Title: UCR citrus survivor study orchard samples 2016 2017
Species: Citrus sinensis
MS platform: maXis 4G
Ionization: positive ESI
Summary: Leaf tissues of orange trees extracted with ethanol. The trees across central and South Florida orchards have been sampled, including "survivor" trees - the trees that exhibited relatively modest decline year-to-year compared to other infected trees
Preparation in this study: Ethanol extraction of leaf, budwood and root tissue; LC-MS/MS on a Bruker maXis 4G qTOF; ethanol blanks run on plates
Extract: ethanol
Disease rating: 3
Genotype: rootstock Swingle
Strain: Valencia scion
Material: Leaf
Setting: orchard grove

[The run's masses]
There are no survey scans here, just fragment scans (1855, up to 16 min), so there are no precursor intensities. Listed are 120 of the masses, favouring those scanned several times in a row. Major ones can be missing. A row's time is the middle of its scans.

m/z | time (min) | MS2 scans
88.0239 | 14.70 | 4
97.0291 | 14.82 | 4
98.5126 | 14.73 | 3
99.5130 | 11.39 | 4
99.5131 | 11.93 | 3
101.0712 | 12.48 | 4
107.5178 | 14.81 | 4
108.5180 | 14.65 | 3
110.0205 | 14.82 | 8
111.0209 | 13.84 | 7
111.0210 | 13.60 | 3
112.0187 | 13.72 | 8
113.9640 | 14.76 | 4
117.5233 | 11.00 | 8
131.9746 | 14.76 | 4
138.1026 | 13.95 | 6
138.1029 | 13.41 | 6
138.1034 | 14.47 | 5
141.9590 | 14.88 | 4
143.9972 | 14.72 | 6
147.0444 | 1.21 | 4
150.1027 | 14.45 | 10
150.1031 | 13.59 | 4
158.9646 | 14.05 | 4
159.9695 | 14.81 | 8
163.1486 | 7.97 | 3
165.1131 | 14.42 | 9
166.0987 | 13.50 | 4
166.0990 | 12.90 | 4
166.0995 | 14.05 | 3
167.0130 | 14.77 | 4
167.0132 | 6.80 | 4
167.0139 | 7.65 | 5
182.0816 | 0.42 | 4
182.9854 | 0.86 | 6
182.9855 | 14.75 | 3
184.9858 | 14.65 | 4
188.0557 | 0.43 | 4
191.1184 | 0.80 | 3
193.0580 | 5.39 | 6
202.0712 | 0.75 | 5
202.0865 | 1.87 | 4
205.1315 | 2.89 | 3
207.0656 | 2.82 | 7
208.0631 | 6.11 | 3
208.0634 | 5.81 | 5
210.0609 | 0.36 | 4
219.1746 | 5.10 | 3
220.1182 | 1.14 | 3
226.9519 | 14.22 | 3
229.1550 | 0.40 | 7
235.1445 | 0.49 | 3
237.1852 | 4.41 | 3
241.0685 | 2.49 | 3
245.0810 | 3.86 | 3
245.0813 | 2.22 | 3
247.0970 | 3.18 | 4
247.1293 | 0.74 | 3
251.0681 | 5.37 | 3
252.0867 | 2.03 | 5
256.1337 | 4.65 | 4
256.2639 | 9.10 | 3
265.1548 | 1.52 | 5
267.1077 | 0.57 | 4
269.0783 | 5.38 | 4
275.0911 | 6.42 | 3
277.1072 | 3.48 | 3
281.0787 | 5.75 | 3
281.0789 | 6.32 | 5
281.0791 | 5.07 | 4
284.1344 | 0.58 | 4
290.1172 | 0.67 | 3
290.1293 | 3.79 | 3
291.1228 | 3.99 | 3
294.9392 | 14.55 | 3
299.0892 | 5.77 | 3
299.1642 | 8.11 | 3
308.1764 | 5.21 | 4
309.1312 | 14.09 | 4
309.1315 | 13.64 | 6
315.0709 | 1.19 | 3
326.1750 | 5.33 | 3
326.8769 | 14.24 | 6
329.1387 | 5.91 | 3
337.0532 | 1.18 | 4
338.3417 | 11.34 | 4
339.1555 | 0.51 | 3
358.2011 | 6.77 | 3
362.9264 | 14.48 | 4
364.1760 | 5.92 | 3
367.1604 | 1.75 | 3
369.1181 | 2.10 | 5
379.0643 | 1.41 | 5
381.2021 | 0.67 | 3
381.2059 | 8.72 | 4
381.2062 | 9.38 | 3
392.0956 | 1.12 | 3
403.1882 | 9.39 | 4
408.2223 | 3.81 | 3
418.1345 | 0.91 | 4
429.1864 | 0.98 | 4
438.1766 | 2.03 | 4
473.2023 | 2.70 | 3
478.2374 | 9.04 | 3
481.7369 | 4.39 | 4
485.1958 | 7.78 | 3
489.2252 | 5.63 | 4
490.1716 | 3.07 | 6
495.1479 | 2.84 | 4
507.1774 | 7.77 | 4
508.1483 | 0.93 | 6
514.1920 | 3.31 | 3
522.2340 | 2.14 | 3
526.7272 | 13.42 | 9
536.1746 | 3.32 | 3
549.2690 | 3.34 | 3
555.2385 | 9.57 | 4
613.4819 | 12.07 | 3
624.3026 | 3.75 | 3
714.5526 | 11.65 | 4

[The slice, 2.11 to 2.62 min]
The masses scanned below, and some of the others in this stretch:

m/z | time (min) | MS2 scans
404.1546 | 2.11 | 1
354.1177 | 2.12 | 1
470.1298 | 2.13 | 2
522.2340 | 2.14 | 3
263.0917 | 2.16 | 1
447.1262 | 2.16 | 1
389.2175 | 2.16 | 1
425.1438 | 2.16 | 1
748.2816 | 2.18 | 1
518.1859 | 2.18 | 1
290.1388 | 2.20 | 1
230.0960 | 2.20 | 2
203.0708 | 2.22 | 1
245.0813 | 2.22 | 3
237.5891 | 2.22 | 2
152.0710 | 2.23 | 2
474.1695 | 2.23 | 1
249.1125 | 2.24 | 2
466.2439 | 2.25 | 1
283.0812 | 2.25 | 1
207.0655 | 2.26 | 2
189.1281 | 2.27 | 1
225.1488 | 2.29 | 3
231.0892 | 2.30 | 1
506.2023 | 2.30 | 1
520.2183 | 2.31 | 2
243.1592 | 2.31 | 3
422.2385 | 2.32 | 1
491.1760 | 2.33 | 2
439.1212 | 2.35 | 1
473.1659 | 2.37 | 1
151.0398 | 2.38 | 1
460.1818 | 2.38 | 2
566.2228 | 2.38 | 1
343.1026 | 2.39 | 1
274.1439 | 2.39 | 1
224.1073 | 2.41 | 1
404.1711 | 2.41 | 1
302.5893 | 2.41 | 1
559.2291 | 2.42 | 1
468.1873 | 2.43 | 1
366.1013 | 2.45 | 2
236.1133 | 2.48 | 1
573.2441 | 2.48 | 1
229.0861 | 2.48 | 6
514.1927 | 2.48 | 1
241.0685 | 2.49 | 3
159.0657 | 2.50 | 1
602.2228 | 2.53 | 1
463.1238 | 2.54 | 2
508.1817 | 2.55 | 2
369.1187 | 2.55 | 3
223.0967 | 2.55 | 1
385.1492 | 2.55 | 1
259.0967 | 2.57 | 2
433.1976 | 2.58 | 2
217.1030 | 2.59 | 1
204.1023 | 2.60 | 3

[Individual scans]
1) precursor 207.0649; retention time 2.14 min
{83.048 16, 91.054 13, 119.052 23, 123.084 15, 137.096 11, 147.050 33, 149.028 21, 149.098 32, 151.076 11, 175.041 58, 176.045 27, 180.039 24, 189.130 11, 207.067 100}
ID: Ion formula C11H11O4+; adduct and structure open. May be an in-source fragment. Much of the strong signal is not assigned to this ion.

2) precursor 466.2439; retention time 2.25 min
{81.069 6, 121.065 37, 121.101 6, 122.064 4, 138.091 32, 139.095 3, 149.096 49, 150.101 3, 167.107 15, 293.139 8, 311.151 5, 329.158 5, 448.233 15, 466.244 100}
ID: Likely formula C24H35NO8 ([M+H]+, ion C24H36NO8+).
Peak formulas, by exact mass:
  81.069 C6H9+
  121.065 C8H9O+
  121.101 C9H13+
  138.091 C8H12NO+
  149.096 C10H13O+
  167.107 C10H15O2+
  293.139 C16H21O5+
  311.151 C16H23O6+
  448.233 C24H34NO7+ (loss of H2O)
  466.244 precursor

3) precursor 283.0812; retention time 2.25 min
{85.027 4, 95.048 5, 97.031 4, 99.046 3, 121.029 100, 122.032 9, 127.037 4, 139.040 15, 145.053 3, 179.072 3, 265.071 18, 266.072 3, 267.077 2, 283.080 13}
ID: Ion formula C13H15O7+; adduct and structure open. This scan alone may not settle the call.
Peak formulas, by exact mass:
  121.029 C7H5O2+
  139.040 C7H7O3+
  265.071 C13H13O6+ (loss of H2O)
  283.080 precursor

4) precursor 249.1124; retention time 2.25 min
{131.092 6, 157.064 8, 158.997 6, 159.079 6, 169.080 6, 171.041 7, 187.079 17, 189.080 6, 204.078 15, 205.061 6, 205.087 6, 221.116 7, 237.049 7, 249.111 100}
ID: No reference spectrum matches. No confident formula.

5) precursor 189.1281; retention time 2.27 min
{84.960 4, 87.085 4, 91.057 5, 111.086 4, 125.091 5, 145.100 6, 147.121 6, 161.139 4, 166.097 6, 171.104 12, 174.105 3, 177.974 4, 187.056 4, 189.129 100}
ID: Ion formula C13H17O+; adduct and structure open. This scan alone may not settle the call.

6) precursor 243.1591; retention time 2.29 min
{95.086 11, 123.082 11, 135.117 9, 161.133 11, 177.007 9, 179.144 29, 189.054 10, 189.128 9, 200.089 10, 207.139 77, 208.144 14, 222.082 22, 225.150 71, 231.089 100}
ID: Likely formula C13H22O4 ([M+H]+, ion C13H23O4+).
Peak formulas, by exact mass:
  95.086 C7H11+
  123.082 C8H11O+
  135.117 C10H15+
  161.133 C12H17+
  179.144 C12H19O+ (loss of CH2O2 + H2O)
  189.128 C13H17O+ (loss of 3 H2O)
  207.139 C13H19O2+ (loss of 2 H2O)
  225.150 C13H21O3+ (loss of H2O)

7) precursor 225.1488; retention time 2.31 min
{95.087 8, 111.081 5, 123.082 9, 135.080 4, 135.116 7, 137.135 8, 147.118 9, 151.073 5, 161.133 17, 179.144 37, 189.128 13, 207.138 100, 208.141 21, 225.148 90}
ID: Elutes with scan 6, and the two masses fit one molecule, C13H22O4, as [M+H]+ there and [M+H-H2O]+ here. That would make the ion C13H21O3+.
Peak formulas, by exact mass:
  111.081 C7H11O+
  135.080 C9H11O+ (loss of C4H10O2)
  135.116 C10H15+ (loss of C3H6O3)
  147.118 C11H15+ (loss of C2H6O3)
  161.133 C12H17+ (loss of CH2O2 + H2O)
  179.144 C12H19O+ (loss of CH2O2)
  189.128 C13H17O+ (loss of 2 H2O)
  207.138 C13H19O2+ (loss of H2O)
  225.148 precursor

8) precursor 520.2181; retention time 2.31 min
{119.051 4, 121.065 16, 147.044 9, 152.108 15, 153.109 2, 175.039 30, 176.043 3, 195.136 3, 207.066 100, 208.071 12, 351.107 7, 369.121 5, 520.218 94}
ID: Likely formula C26H33NO10 ([M+H]+, ion C26H34NO10+).
Candidates for C26H33NO10 [M+H]+, with the chance of each:
  0.21 CNCCc1ccc(OC2OC(COC(=O)C=Cc3cc(OC)c(O)c(OC)c3)C(O)C(O)C2O)cc1 (in silico)
  0.79 other
Peak formulas, by exact mass:
  121.065 C8H9O+
  147.044 C9H7O2+
  152.108 C9H14NO+
  175.039 C10H7O3+
  207.066 C11H11O4+
  351.107 C17H19O8+
  520.218 precursor

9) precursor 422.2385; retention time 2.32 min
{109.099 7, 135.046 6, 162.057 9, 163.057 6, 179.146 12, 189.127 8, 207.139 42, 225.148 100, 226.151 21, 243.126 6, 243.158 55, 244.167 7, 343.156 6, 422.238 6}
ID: Likely formula C19H32O9 ([M+NH4]+, ion C19H36NO9+). This scan alone may not settle the call.
Peak formulas, by exact mass:
  207.139 C13H19O2+
  225.148 C13H21O3+
  422.238 precursor

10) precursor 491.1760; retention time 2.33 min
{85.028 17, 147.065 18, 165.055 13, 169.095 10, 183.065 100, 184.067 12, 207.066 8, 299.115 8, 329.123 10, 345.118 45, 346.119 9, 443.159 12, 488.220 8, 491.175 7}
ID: Likely formula C21H30O13 ([M+H]+, ion C21H31O13+). Class: Organooxygen compounds.
Candidates for C21H30O13 [M+H]+, with the chance of each:
  0.06 COc1cc(O)c(C(C)=O)c(OC2OC(COC3OC(C)C(O)C(O)C3O)C(O)C(O)C2O)c1
  0.05 COc1cc(OC2OC(COC3OC(C)C(O)C(O)C3O)C(O)C(O)C2O)cc(O)c1C(C)=O
  0.89 other
Peak formulas, by exact mass:
  85.028 C4H5O2+
  147.065 C6H11O4+
  165.055 C9H9O3+
  183.065 C9H11O4+
  207.066 C11H11O4+
  329.123 C15H21O8+
  345.118 C15H21O9+
  491.175 precursor

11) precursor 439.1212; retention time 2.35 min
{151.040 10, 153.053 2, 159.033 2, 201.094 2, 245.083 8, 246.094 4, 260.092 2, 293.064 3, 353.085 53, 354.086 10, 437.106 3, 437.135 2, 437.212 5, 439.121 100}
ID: Likely formula C18H24O11 ([M+Na]+, ion C18H24NaO11+). This scan alone may not settle the call.
Candidates for C18H24O11 [M+Na]+, with the chance of each:
  0.17 COc1cc(C(=O)OCC2OC(OC(C)(C)C(=O)O)C(O)C(O)C2O)ccc1O (in silico)
  0.83 other
Peak formulas, by exact mass:
  151.040 C8H7O3+
  245.083 C14H13O4+
  293.064 C12H14NaO7+
  353.085 C14H18NaO9+ (loss of C4H6O2)
  439.121 precursor

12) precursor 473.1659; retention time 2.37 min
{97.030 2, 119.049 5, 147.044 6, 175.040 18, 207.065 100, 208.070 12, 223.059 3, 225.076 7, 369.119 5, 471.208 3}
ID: [M+H]+ of C21H28O12; a weak lead is COc1cc(C=CC(=O)OCC2OC(OC(C)(C)C(=O)O)C(O)C(O)C2O)cc(OC)c1O or something close to it.
Peak formulas, by exact mass:
  119.049 C8H7O+
  147.044 C9H7O2+
  175.040 C10H7O3+
  207.065 C11H11O4+
  225.076 C11H13O5+
  369.119 C17H21O9+

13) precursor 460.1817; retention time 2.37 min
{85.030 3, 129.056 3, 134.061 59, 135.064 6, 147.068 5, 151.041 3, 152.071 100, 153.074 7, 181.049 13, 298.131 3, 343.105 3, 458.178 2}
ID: Likely formula C20H29NO11 ([M+H]+, ion C20H30NO11+).
Peak formulas, by exact mass:
  134.061 C8H8NO+
  152.071 C8H10NO2+
  181.049 C9H9O4+

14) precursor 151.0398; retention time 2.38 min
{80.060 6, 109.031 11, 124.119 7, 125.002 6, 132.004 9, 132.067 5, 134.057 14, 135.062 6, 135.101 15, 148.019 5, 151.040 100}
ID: Tentative composition C8H7O3+. This scan alone may not settle the call.

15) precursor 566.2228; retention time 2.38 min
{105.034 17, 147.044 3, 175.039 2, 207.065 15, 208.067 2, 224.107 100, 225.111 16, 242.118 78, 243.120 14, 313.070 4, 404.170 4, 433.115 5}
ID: Likely formula C27H35NO12 ([M+H]+, ion C27H36NO12+).
Peak formulas, by exact mass:
  105.034 C7H5O+
  207.065 C11H11O4+
  224.107 C15H14NO+
  242.118 C15H16NO2+
  433.115 C21H21O10+

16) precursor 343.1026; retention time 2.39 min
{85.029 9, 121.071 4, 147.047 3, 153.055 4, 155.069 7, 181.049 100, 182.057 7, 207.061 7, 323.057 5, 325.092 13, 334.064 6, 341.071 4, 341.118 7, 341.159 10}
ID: Likely formula C15H18O9 ([M+H]+, ion C15H19O9+).

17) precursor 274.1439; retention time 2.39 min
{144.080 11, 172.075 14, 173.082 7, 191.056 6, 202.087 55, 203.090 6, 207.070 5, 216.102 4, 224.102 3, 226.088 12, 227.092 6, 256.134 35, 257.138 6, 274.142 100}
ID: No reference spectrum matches. Ranked ion formulas (unconfirmed): C16H20NO3+ 0.96. If right, neutral C16H19NO3, [M+H]+. If C16H20NO3+: fragment formulas: 256.134 C16H18NO2+, 226.088 C14H12NO2+, 216.102 C13H14NO2+, 202.087 C12H12NO2+, 172.075 C11H10NO+, 144.080 C10H10N+. Neutral losses: H2O to 256.134.

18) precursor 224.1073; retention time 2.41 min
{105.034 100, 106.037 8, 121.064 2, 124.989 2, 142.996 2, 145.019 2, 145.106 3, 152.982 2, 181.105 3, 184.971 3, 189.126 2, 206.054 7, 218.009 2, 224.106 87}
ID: Ion formula C15H14NO+; adduct and structure open. This scan alone may not settle the call.
Peak formulas, by exact mass:
  105.034 C7H5O+
  224.106 precursor

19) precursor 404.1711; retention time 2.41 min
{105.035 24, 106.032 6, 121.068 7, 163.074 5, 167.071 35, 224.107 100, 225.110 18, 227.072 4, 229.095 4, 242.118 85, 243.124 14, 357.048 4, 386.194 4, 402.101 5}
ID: [M+H]+ of C21H25NO7; a weak lead is O=C(NCC(OC1OC(CO)C(O)C(O)C1O)c1ccccc1)c1ccccc1 or something close to it.
Peak formulas, by exact mass:
  105.035 C7H5O+
  167.071 C9H11O3+
  224.107 C15H14NO+
  227.072 C14H11O3+
  242.118 C15H16NO2+

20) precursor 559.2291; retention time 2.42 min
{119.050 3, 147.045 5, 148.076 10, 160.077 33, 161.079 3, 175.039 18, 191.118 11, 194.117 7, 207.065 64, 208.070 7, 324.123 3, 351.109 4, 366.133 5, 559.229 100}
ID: Likely formula C28H34N2O10 ([M+H]+, ion C28H35N2O10+).
Candidates for C28H34N2O10 [M+H]+, with the chance of each:
  0.16 CNCCc1c[nH]c2ccc(OC3OC(COC(=O)C=Cc4cc(OC)c(O)c(OC)c4)C(O)C(O)C3O)cc12 (in silico)
  0.84 other
Peak formulas, by exact mass:
  119.050 C8H7O+
  147.045 C9H7O2+
  148.076 C9H10NO+
  160.077 C10H10NO+
  175.039 C10H7O3+
  191.118 C11H15N2O+
  207.065 C11H11O4+
  324.123 C19H18NO4+
  351.109 C17H19O8+
  366.133 C21H20NO5+
  559.229 precursor

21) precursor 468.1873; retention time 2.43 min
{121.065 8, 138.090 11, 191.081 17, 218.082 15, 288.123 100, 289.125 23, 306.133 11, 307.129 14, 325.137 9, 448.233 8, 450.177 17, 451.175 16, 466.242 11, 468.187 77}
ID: Likely formula C22H29NO10 ([M+H]+, ion C22H30NO10+).
Peak formulas, by exact mass:
  121.065 C8H9O+
  218.082 C12H12NO3+
  288.123 C16H18NO4+
  306.133 C16H20NO5+
  450.177 C22H28NO9+ (loss of H2O)
  468.187 precursor

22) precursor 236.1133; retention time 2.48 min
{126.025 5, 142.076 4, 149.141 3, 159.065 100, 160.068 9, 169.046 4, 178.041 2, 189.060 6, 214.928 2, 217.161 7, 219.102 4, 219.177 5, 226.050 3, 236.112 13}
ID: Tentative composition C9H18NO6+.
Candidates for C9H14O6 [M+NH4]+, with the chance of each:
  0.25 triacetin, CC(=O)OCC(COC(C)=O)OC(C)=O
  0.75 other
Peak formulas, by exact mass:
  159.065 C7H11O4+ (loss of C2H7NO2)
  236.112 precursor

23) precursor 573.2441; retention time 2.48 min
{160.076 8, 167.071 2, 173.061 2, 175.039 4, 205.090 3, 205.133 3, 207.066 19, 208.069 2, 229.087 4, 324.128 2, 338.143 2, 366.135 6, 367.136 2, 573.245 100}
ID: Likely formula C29H36N2O10 ([M+H]+, ion C29H37N2O10+).
Peak formulas, by exact mass:
  160.076 C10H10NO+
  167.071 C9H11O3+
  173.061 C11H9O2+
  175.039 C10H7O3+
  205.090 C15H11N+•
  205.133 C12H17N2O+
  207.066 C11H11O4+
  229.087 C14H13O3+
  324.128 C12H22NO9+
  366.135 C21H20NO5+
  573.245 precursor

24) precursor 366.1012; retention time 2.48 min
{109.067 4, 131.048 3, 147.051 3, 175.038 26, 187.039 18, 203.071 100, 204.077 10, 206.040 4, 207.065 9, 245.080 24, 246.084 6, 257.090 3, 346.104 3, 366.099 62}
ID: Ion formula C17H20NO6S+; adduct and structure open.
Peak formulas, by exact mass:
  175.038 C10H7O3+
  187.039 C11H7O3+
  203.071 C12H11O3+
  207.065 C11H11O4+
  366.099 precursor

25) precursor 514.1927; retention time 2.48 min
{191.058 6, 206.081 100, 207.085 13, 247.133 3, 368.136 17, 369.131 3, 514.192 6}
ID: Likely formula C23H31NO12 ([M+H]+, ion C23H32NO12+).
Candidates for C23H31NO12 [M+H]+, with the chance of each:
  0.14 COc1cc(=O)n(C)c2c(OC3OC(COC4OC(C)C(O)C(O)C4O)C(O)C(O)C3O)cccc12 (in silico)
  0.86 other
Peak formulas, by exact mass:
  206.081 C11H12NO3+
  368.136 C17H22NO8+
  514.192 precursor

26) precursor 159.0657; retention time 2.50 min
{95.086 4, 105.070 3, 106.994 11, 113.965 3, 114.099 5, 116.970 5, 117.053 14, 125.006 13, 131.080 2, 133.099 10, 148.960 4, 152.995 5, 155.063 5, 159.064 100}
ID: Ion formula C7H11O4+; adduct and structure open. This scan alone may not settle the call.

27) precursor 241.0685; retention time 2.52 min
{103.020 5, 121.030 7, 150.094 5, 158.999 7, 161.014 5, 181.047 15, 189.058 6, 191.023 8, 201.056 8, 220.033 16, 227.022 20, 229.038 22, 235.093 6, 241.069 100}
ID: Tentative composition C9H14NaO6+. This scan alone may not settle the call.

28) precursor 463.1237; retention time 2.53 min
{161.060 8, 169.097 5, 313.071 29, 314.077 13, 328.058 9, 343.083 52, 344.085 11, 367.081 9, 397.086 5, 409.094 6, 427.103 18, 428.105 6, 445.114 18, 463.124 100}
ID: Ion formula C22H23O11+; adduct and structure open.
Peak formulas, by exact mass:
  161.060 C10H9O2+
  313.071 C17H13O6+
  328.058 C17H12O7+•
  343.083 C18H15O7+
  367.081 C20H15O7+
  409.094 C22H17O8+ (loss of 3 H2O)
  427.103 C22H19O9+ (loss of 2 H2O)
  445.114 C22H21O10+ (loss of H2O)
  463.124 precursor

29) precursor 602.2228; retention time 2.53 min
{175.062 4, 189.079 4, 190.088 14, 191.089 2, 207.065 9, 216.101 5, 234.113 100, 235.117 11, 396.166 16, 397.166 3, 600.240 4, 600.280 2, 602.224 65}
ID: Tentative composition C30H36NO12+.
Peak formulas, by exact mass:
  207.065 C11H11O4+
  234.113 C13H16NO3+
  396.166 C19H26NO8+
  602.224 precursor

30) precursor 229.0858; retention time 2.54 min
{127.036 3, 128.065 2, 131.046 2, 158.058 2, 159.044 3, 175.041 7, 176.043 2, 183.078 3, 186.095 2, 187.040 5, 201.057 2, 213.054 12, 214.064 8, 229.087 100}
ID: Ion formula C14H13O3+; adduct and structure open. This scan alone may not settle the call.

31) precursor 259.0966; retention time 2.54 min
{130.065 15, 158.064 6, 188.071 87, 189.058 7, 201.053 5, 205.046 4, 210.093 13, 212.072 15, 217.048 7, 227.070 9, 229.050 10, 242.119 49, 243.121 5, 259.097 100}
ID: Ion formula C15H15O4+; adduct and structure open. This scan alone may not settle the call. Much of the strong signal is not assigned to this ion.

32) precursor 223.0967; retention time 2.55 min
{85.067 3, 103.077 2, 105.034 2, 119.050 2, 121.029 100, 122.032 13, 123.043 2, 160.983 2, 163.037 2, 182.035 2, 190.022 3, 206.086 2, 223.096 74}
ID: Likely formula C12H14O4 ([M+H]+, ion C12H15O4+). This scan alone may not settle the call.
Peak formulas, by exact mass:
  121.029 C7H5O2+
  223.096 precursor

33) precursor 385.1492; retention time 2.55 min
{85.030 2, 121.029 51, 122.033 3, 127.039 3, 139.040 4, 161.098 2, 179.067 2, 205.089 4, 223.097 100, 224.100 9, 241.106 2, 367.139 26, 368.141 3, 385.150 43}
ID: Ion formula C18H25O9+; adduct and structure open.
Peak formulas, by exact mass:
  121.029 C7H5O2+
  223.097 C12H15O4+
  367.139 C18H23O8+ (loss of H2O)
  385.150 precursor

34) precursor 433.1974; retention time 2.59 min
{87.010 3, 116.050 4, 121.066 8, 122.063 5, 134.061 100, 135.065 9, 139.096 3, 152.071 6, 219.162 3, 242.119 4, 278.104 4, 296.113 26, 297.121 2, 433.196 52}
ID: Likely formula C22H28N2O7 ([M+H]+, ion C22H29N2O7+).
Candidates for C22H28N2O7 [M+H]+, with the chance of each:
  0.19 CNc1ccccc1C(=O)OCC1OC(Oc2ccc(CCN)cc2)C(O)C(O)C1O (in silico)
  0.81 other
Peak formulas, by exact mass:
  121.066 C8H9O+
  134.061 C8H8NO+
  152.071 C8H10NO2+
  296.113 C14H18NO6+
  433.196 precursor

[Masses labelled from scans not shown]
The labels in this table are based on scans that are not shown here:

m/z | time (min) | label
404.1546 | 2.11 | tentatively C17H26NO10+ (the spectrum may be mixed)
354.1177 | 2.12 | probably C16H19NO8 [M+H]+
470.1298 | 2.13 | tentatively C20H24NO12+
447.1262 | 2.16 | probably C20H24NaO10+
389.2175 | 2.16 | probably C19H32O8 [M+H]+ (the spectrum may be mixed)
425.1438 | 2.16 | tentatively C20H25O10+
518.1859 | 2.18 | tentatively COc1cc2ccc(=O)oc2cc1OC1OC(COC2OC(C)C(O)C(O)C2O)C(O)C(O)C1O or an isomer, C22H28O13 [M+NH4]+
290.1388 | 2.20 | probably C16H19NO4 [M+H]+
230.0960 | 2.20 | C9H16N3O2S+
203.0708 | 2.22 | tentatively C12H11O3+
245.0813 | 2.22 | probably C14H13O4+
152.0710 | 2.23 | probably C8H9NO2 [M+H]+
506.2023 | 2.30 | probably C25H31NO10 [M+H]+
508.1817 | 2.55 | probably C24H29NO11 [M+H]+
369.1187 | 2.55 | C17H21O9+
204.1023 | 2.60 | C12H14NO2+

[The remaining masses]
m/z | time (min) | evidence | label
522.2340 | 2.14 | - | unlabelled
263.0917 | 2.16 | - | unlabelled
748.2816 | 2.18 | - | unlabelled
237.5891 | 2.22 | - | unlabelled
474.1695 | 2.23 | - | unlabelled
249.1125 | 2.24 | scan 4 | unlabelled
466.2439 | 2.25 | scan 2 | probably C24H35NO8 [M+H]+
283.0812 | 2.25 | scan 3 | probably C13H15O7+
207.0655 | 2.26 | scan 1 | probably C11H11O4+ (the spectrum may be mixed)
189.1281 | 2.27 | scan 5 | probably C13H17O+
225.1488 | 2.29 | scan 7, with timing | probably [M+H-H2O]+ of the molecule that gives 243.1592 (C13H22O4)
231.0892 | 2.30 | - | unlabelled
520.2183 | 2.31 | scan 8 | probably C26H33NO10 [M+H]+
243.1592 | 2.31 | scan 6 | probably C13H22O4 [M+H]+
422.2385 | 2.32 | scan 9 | probably C19H32O9 [M+NH4]+
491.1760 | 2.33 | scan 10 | probably C21H30O13 [M+H]+
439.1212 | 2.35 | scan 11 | probably C18H24O11 [M+Na]+
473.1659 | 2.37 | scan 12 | tentatively COc1cc(C=CC(=O)OCC2OC(OC(C)(C)C(=O)O)C(O)C(O)C2O)cc(OC)c1O or an isomer, C21H28O12 [M+H]+
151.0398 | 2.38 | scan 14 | tentatively C8H7O3+
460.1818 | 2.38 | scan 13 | probably C20H29NO11 [M+H]+
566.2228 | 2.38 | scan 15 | probably C27H35NO12 [M+H]+
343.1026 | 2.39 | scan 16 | probably C15H18O9 [M+H]+
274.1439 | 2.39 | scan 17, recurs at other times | unlabelled (perhaps background, or a peak's tail)
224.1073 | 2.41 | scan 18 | probably C15H14NO+
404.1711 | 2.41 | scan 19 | tentatively O=C(NCC(OC1OC(CO)C(O)C(O)C1O)c1ccccc1)c1ccccc1 or an isomer, C21H25NO7 [M+H]+
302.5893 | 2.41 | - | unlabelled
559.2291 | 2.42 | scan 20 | probably C28H34N2O10 [M+H]+
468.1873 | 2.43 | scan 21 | probably C22H29NO10 [M+H]+
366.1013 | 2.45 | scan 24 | C17H20NO6S+
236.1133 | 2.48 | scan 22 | tentatively C9H18NO6+
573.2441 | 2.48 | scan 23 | probably C29H36N2O10 [M+H]+
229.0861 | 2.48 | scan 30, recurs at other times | probably C14H13O3+ (perhaps background, or a peak's tail)
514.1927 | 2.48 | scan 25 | probably C23H31NO12 [M+H]+
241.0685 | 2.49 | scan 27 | tentatively C9H14NaO6+
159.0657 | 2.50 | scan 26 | probably C7H11O4+
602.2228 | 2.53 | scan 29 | tentatively C30H36NO12+
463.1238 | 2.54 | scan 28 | C22H23O11+
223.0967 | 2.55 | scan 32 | probably C12H14O4 [M+H]+
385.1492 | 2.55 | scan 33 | C18H25O9+
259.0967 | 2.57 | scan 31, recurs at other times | probably C15H15O4+ (the spectrum may be mixed) (perhaps background, or a peak's tail)
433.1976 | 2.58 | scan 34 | probably C22H28N2O7 [M+H]+
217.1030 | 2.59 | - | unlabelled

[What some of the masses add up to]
- At 2.31 min, 2 masses probably come from one molecule, C13H22O4: 243.1592 [M+H]+ and 225.1488 [M+H-H2O]+.